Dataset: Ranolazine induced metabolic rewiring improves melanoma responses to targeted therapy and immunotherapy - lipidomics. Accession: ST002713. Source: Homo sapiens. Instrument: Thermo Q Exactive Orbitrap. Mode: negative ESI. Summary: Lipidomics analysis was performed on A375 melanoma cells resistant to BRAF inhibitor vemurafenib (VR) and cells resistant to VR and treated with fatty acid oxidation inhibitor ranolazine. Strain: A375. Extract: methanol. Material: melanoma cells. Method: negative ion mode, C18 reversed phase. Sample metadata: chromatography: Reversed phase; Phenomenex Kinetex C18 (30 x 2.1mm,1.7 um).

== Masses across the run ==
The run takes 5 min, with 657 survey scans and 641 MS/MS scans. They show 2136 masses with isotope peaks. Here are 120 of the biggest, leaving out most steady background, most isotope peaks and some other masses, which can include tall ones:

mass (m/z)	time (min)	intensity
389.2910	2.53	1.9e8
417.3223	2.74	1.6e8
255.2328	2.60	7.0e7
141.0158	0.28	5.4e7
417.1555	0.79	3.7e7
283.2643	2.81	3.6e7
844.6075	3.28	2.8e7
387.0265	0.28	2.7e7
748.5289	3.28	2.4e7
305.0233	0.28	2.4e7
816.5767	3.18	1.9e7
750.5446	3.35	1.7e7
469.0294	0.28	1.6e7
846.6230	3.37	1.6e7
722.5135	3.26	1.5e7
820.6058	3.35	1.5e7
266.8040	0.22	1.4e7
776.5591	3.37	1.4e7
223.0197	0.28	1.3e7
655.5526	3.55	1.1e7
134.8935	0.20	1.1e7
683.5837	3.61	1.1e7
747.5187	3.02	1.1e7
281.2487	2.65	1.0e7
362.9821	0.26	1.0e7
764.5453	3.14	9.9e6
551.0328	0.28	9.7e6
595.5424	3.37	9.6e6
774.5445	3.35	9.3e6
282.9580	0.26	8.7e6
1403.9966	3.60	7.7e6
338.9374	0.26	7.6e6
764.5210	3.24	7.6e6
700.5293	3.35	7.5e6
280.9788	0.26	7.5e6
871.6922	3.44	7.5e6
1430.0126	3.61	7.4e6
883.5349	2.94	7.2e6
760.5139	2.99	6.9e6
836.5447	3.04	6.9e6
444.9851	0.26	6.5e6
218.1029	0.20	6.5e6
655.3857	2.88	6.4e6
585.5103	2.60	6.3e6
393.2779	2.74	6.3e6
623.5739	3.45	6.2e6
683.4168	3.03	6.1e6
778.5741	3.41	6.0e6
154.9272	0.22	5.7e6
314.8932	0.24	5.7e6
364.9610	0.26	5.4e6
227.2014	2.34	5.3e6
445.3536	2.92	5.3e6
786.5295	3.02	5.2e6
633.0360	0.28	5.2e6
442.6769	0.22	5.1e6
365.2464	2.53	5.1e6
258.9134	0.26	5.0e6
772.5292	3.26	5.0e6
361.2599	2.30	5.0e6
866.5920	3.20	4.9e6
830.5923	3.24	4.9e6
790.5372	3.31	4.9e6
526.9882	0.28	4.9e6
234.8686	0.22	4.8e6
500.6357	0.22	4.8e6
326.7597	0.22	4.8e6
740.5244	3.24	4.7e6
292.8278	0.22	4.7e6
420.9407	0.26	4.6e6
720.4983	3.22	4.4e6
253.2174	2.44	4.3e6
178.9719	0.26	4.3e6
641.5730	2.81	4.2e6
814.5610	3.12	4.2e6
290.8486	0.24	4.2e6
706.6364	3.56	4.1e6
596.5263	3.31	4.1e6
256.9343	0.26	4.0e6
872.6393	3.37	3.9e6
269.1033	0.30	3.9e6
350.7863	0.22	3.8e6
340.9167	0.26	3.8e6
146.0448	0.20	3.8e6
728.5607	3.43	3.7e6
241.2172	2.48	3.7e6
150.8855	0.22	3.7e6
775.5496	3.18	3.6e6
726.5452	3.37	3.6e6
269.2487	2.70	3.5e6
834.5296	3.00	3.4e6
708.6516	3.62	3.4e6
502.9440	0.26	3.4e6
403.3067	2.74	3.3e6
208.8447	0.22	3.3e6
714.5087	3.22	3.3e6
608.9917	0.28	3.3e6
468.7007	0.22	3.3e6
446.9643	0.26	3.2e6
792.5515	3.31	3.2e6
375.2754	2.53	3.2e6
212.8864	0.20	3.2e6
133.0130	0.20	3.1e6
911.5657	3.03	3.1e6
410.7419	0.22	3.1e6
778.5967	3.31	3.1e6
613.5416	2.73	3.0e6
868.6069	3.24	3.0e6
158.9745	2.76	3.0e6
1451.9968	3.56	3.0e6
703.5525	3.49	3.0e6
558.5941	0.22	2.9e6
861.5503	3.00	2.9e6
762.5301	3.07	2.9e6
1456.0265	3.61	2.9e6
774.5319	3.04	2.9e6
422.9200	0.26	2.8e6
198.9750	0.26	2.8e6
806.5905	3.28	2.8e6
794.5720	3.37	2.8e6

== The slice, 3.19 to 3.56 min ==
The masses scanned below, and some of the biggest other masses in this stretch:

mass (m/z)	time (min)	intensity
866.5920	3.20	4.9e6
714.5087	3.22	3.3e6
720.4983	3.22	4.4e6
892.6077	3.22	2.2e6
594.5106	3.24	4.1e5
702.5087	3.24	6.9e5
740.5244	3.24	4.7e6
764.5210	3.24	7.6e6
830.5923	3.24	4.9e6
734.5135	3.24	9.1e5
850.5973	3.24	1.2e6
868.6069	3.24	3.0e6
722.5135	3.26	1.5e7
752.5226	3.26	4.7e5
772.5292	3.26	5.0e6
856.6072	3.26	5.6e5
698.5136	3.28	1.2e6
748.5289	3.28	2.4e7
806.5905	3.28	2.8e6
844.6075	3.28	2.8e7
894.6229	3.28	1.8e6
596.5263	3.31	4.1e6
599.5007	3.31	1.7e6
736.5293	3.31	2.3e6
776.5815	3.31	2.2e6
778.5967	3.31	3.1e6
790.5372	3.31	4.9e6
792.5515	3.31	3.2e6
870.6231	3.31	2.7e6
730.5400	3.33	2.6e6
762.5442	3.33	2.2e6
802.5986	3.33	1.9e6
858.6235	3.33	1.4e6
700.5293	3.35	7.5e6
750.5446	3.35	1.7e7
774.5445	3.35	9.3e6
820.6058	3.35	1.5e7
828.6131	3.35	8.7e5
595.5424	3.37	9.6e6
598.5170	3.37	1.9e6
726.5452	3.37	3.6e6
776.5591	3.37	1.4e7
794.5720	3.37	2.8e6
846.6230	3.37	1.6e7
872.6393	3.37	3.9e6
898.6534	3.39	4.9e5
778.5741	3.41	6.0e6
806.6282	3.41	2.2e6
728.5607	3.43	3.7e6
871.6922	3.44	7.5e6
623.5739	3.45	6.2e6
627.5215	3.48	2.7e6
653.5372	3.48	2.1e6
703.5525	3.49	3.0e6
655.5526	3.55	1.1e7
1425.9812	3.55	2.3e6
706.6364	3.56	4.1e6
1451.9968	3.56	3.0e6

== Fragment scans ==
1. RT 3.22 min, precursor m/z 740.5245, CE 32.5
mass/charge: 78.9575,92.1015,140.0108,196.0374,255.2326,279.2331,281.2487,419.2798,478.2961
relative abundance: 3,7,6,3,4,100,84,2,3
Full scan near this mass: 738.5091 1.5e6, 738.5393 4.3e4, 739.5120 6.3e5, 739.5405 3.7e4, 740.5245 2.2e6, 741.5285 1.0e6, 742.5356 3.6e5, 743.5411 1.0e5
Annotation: Lipid: PE 18:1_18:2 (C41H76NO8P, [M-H]-).
Assigned peaks:
  281.2487 C18H33O2-
  279.2331 C18H31O2-
  255.2326 C16H31O2-
  140.0108 C2H7NO4P-

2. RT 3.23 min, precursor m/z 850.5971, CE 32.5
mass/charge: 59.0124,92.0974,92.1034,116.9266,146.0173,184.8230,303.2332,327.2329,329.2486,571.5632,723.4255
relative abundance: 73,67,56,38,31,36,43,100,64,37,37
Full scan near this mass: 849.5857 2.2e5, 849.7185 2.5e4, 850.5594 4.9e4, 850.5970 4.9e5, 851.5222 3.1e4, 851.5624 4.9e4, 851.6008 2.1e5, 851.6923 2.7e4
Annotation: Ion formula C48H85NO9P-; adduct and structure open. Another ion of the same compound would help confirm this.

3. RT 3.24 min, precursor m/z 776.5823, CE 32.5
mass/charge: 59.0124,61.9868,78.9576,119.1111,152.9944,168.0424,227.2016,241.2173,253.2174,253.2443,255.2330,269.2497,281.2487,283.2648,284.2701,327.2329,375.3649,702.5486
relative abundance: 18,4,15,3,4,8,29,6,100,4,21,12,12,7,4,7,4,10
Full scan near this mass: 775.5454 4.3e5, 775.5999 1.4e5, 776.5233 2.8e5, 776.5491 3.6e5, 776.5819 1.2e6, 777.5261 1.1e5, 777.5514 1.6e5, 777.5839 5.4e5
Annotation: Ion formula C42H83NO9P-; adduct and structure open. Class: Glycerophospholipids.
Assigned peaks:
  327.2329 C22H31O2-
  283.2648 C18H35O2-
  281.2487 C18H33O2-
  255.2330 C16H31O2-
  253.2174 C16H29O2-
  241.2173 C15H29O2-
  227.2016 C14H27O2-
  168.0424 C4H11NO4P-

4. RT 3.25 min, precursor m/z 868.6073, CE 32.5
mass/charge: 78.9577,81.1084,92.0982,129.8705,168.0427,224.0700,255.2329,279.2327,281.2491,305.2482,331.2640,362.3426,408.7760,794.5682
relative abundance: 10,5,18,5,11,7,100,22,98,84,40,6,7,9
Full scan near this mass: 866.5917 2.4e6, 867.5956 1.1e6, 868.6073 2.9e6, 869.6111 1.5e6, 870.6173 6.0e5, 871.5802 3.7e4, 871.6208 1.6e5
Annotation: phosphatidylcholine; PC 38:4; C46H84NO8P; [M+CH3COO]-.
Assigned peaks:
  794.5682 C45H81NO8P- (C3H6O2 lost)
  362.3426 C24H44NO-
  331.2640 C22H35O2-
  305.2482 C20H33O2-
  281.2491 C18H33O2-
  279.2327 C18H31O2-
  255.2329 C16H31O2-
  224.0700 C7H15NO5P-
  168.0427 C4H11NO4P-

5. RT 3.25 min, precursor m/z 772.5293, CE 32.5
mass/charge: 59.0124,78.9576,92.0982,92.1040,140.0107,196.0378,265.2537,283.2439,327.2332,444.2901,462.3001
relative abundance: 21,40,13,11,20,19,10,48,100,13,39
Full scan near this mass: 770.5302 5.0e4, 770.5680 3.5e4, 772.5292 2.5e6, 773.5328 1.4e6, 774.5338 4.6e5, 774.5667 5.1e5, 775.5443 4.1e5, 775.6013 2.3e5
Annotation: Likely formula C45H76NO7P ([M-H]-, ion C45H75NO7P-).
Assigned peaks:
  327.2332 C22H31O2-
  283.2439 C21H31-
  265.2537 C18H33O-
  196.0378 C5H11NO5P-
  140.0107 C6H4O4-•

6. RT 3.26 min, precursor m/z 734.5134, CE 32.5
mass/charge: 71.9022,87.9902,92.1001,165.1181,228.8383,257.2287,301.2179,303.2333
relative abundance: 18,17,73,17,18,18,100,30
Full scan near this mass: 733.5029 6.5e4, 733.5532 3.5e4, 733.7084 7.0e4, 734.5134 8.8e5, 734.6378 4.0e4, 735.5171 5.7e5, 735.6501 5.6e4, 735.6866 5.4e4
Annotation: Best ion formula, uncertain: C42H73NO7P-.
Assigned peaks:
  303.2333 C20H31O2-
  301.2179 C20H29O2-

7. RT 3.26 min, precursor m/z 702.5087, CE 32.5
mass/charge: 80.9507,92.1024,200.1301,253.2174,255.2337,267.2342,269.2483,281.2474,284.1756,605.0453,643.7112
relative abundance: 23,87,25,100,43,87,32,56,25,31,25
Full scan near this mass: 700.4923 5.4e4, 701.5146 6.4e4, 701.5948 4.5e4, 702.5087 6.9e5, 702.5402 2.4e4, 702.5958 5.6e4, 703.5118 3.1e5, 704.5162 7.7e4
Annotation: Lipid PE 33:1 (C38H74NO8P, [M-H]-); chains and positions are not fixed.

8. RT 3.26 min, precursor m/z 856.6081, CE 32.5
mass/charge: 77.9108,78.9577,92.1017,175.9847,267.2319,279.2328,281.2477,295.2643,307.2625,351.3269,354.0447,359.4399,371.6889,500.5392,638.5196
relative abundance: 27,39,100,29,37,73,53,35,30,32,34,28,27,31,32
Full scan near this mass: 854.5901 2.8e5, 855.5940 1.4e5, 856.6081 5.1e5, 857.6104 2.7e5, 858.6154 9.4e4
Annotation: Best ion formula, uncertain: C47H87NO10P-.

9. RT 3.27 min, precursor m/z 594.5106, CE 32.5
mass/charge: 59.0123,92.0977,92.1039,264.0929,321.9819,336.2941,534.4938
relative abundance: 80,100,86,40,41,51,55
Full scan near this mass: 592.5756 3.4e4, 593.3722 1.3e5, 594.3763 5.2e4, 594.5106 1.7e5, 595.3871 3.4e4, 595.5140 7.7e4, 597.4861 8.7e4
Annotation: Best ion formula, uncertain: C36H68NO5-. Some main peaks are unassigned, so the spectrum may be mixed.

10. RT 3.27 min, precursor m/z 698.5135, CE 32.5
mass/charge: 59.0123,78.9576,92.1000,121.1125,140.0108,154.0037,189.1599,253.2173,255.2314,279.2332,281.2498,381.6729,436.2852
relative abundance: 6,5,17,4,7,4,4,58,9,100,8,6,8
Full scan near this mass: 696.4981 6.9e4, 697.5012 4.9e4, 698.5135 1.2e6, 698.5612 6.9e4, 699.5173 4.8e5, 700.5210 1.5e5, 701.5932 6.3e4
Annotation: Likely formula C39H74NO7P ([M-H]-, ion C39H73NO7P-). Class: Glycerophospholipids.
Assigned peaks:
  279.2332 C18H31O2-
  253.2173 C16H29O2-
  140.0108 C2H7NO4P-

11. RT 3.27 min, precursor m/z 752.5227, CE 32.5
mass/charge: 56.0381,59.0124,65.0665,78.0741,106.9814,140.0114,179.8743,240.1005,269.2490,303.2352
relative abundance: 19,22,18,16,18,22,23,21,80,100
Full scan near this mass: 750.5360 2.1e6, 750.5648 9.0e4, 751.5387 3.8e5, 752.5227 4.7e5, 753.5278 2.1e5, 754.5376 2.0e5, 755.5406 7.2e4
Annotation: Best ion formula, uncertain: C42H75NO8P-.

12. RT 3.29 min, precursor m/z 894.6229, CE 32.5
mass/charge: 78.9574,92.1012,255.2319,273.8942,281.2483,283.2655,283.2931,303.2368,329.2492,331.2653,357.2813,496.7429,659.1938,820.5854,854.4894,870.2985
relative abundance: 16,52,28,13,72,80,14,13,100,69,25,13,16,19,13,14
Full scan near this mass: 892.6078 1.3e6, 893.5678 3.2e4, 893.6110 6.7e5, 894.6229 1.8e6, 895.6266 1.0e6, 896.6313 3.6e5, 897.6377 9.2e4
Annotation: Probably PS 42:1, C48H92NO10P, as [M+Na-2H]-. Another ion of the same compound would help confirm this.
Assigned peaks:
  331.2653 C22H35O2-
  329.2492 C22H33O2-
  281.2483 C18H33O2-
  255.2319 C16H31O2-

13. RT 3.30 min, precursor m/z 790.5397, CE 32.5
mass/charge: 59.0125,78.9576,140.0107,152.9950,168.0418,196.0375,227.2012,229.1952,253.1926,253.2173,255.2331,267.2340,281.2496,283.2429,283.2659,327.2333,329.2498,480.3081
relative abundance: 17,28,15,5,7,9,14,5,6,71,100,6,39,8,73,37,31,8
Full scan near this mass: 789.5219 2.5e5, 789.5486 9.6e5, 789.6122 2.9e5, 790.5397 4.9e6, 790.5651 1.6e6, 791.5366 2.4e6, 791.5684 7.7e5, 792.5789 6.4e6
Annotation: PE 40:6, C45H78NO8P, [M-H]-; phosphatidylethanolamine by its class-specific fragments.
Assigned peaks:
  480.3081 C23H47NO7P-
  327.2333 C22H31O2-
  283.2429 C21H31-
  255.2331 C16H31O2-
  253.2173 C16H29O2-
  229.1952 C17H25-
  227.2012 C14H27O2-
  196.0375 C5H11NO5P-
  152.9950 C3H6O5P-
  140.0107 C6H4O4-•

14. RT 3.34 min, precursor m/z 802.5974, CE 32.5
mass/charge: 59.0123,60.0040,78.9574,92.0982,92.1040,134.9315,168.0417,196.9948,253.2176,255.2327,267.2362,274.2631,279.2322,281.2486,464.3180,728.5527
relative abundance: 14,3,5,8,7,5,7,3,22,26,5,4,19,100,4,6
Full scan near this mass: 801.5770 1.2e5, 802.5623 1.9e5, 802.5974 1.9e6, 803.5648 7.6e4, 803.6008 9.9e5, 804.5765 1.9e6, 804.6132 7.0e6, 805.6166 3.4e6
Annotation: Ion formula C44H85NO9P-; adduct and structure open. Class: Glycerophospholipids.
Assigned peaks:
  281.2486 C18H33O2-
  279.2322 C18H31O2-
  255.2327 C16H31O2-
  253.2176 C16H29O2-

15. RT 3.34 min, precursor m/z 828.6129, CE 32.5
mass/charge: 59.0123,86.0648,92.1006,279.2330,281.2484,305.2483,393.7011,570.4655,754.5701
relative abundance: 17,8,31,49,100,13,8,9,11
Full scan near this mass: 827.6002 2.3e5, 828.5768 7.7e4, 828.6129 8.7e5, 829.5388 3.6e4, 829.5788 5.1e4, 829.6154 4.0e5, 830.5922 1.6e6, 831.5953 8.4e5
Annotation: Ion formula C46H87NO9P-; adduct and structure open. Another ion of the same compound would help confirm this.
Assigned peaks:
  570.4655 C33H65NO4P-
  305.2483 C20H33O2-
  281.2484 C18H33O2-
  279.2330 C18H31O2-

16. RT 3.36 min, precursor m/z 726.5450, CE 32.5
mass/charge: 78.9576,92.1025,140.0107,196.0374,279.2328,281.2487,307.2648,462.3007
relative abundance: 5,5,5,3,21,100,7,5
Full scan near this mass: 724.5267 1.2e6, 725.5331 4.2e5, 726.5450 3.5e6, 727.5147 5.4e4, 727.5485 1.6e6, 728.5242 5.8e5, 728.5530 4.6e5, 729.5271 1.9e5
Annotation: Likely formula C41H78NO7P ([M-H]-, ion C41H77NO7P-). Class: Glycerophospholipids.
Assigned peaks:
  307.2648 C20H35O2-
  281.2487 C18H33O2-
  279.2328 C18H31O2-

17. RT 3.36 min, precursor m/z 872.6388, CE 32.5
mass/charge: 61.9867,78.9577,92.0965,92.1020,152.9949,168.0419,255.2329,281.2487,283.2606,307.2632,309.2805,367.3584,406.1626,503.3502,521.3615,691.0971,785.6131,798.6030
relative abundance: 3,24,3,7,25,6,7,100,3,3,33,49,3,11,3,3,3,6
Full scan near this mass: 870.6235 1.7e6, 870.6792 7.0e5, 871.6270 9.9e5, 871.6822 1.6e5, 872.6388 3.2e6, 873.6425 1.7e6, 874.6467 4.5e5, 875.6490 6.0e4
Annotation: phosphatidylcholine; PC 18:1_20:1; C46H88NO8P; [M+CH3COO]-.
Assigned peaks:
  798.6030 C45H85NO8P- (C3H6O2 lost)
  503.3502 C27H52O6P-
  367.3584 C24H47O2-
  309.2805 C20H37O2-
  281.2487 C18H33O2-
  255.2329 C16H31O2-
  152.9949 C3H6O5P-

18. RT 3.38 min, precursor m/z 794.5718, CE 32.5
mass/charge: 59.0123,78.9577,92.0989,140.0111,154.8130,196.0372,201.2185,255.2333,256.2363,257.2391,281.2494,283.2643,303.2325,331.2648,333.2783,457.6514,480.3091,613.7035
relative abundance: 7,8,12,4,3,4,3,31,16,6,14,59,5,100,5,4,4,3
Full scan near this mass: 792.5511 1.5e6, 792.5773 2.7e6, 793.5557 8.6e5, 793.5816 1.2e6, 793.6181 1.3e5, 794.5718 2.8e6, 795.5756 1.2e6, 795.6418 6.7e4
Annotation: PE 18:0_22:4, C45H82NO8P, [M-H]-; phosphatidylethanolamine by its class-specific fragments.
Assigned peaks:
  331.2648 C22H35O2-
  303.2325 C20H31O2-
  283.2643 C18H35O2-
  281.2494 C18H33O2-
  255.2333 C16H31O2-
  140.0111 C2H7NO4P-

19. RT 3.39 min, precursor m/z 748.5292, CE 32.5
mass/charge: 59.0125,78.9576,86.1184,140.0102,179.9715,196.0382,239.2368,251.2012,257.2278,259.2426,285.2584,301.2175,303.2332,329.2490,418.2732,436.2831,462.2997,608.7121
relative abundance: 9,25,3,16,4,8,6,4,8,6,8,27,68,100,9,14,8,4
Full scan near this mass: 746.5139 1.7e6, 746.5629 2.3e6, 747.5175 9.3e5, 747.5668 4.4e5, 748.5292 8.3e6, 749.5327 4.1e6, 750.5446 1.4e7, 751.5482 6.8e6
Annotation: Likely formula C43H76NO7P ([M-H]-, ion C43H75NO7P-).
Assigned peaks:
  462.2997 C23H45NO6P-
  436.2831 C21H43NO6P-
  418.2732 C21H41NO5P-
  329.2490 C22H33O2-
  303.2332 C20H31O2-
  301.2175 C20H29O2-
  285.2584 C21H33-
  259.2426 C19H31-
  257.2278 C19H29-
  196.0382 C5H11NO5P-

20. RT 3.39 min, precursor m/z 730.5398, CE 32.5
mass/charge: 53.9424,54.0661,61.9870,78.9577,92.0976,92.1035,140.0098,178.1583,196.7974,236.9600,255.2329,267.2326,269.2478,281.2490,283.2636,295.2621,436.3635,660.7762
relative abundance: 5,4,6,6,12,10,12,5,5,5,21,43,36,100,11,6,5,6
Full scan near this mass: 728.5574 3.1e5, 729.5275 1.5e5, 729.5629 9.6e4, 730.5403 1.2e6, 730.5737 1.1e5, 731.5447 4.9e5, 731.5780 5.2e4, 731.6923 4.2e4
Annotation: Likely formula C40H78NO8P ([M-H]-, ion C40H77NO8P-). Class: Glycerophospholipids.
Assigned peaks:
  283.2636 C18H35O2-
  281.2490 C18H33O2-
  269.2478 C17H33O2-
  267.2326 C17H31O2-
  255.2329 C16H31O2-

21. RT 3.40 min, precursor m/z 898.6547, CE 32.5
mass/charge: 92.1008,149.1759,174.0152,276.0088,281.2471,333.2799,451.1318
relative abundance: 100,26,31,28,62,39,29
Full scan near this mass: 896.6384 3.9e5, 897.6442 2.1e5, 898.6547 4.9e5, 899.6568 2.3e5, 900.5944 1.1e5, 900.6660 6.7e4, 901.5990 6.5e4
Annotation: Best ion formula, uncertain: C50H93NO10P-.

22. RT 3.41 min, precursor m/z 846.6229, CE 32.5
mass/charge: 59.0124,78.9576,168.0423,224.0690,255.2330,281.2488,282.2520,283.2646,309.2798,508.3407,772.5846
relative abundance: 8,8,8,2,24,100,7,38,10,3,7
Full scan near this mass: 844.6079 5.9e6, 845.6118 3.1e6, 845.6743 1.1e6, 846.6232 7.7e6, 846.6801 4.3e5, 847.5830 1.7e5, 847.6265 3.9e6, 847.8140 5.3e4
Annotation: The fragments point to phosphatidylcholine: PC 18:0_18:1, C44H86NO8P, [M+CH3COO]-.
Assigned peaks:
  772.5846 C43H83NO8P- (C3H6O2 lost)
  309.2798 C20H37O2-
  283.2646 C18H35O2-
  281.2488 C18H33O2-
  255.2330 C16H31O2-
  168.0423 C4H11NO4P-

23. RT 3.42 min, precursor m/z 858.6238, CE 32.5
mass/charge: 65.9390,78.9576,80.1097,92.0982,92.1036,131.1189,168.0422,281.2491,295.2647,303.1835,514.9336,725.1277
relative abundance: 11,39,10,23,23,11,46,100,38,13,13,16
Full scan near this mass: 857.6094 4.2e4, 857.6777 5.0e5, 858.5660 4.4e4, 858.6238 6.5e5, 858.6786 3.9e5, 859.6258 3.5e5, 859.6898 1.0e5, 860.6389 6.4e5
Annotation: Likely formula C46H88NO8P ([M+HCOO]-, ion C47H89NO10P-). Class: Glycerophospholipids.
Assigned peaks:
  303.1835 C18H25NO3-•
  295.2647 C19H35O2-
  281.2491 C18H33O2-
  168.0422 C4H11NO4P-

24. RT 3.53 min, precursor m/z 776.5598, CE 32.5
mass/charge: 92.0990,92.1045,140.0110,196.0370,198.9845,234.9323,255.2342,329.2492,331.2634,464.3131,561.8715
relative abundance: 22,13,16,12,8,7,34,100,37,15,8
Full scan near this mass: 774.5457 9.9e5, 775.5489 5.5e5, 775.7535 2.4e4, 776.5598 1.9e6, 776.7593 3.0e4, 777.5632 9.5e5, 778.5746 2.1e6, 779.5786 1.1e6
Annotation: Best ion formula, uncertain: C43H80NNaO7P-. Another ion of the same compound would help confirm this.
Assigned peaks:
  331.2634 C22H35O2-
  329.2492 C22H33O2-

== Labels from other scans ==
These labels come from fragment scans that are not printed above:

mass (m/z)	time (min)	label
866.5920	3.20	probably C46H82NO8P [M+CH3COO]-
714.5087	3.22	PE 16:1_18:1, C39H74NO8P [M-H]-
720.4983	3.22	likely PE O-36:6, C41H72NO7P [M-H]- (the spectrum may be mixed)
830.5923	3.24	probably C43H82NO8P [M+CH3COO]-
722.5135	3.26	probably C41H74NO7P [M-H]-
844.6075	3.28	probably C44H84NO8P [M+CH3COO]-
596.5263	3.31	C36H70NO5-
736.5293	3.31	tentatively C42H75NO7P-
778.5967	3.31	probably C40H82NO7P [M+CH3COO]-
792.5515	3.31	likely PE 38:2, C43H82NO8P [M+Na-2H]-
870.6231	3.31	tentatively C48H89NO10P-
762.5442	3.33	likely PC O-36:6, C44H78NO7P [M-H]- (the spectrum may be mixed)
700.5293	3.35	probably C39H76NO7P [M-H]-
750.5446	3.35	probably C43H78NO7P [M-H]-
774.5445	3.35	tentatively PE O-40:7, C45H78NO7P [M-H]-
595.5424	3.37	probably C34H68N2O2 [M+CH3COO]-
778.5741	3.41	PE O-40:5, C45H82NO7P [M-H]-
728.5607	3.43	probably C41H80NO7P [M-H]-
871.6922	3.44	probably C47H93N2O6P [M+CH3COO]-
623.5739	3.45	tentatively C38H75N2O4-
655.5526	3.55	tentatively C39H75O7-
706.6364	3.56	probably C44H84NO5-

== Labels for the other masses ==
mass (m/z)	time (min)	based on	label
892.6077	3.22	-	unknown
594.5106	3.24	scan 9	tentatively C36H68NO5- (the spectrum may be mixed)
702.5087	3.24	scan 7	likely PE 33:1, C38H74NO8P [M-H]-
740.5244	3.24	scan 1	PE 18:1_18:2, C41H76NO8P [M-H]-
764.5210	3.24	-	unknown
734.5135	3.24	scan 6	tentatively C42H73NO7P-
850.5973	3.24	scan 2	probably C48H85NO9P-
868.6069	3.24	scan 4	PC 38:4, C46H84NO8P [M+CH3COO]-
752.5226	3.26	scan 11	tentatively C42H75NO8P-
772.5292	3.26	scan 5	probably C45H76NO7P [M-H]-
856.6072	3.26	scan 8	tentatively C47H87NO10P-
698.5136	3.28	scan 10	probably C39H74NO7P [M-H]-
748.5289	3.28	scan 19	probably C43H76NO7P [M-H]-
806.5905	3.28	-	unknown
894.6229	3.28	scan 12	likely PS 42:1, C48H92NO10P [M+Na-2H]-
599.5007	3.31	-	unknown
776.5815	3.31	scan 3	C42H83NO9P-
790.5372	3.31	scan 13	PE 40:6, C45H78NO8P [M-H]-
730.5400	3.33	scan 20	probably C40H78NO8P [M-H]-
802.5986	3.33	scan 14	C44H85NO9P-
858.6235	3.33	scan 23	probably C46H88NO8P [M+HCOO]-
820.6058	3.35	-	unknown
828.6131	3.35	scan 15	probably C46H87NO9P-
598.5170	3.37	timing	probably [M+NO3]- of the molecule that gives 595.5424 (C34H68N2O2)
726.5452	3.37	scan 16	probably C41H78NO7P [M-H]-
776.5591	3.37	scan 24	tentatively C43H80NNaO7P-
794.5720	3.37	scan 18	PE 18:0_22:4, C45H82NO8P [M-H]-
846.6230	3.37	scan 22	PC 18:0_18:1, C44H86NO8P [M+CH3COO]-
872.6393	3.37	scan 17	PC 18:1_20:1, C46H88NO8P [M+CH3COO]-
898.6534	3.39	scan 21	tentatively C50H93NO10P-
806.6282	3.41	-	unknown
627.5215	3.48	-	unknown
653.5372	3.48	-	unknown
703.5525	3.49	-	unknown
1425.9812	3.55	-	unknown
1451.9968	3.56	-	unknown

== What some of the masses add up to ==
- At 3.37 min, 2 masses probably come from one molecule, C34H68N2O2: 595.5424 [M+CH3COO]- and 598.5170 [M+NO3]-.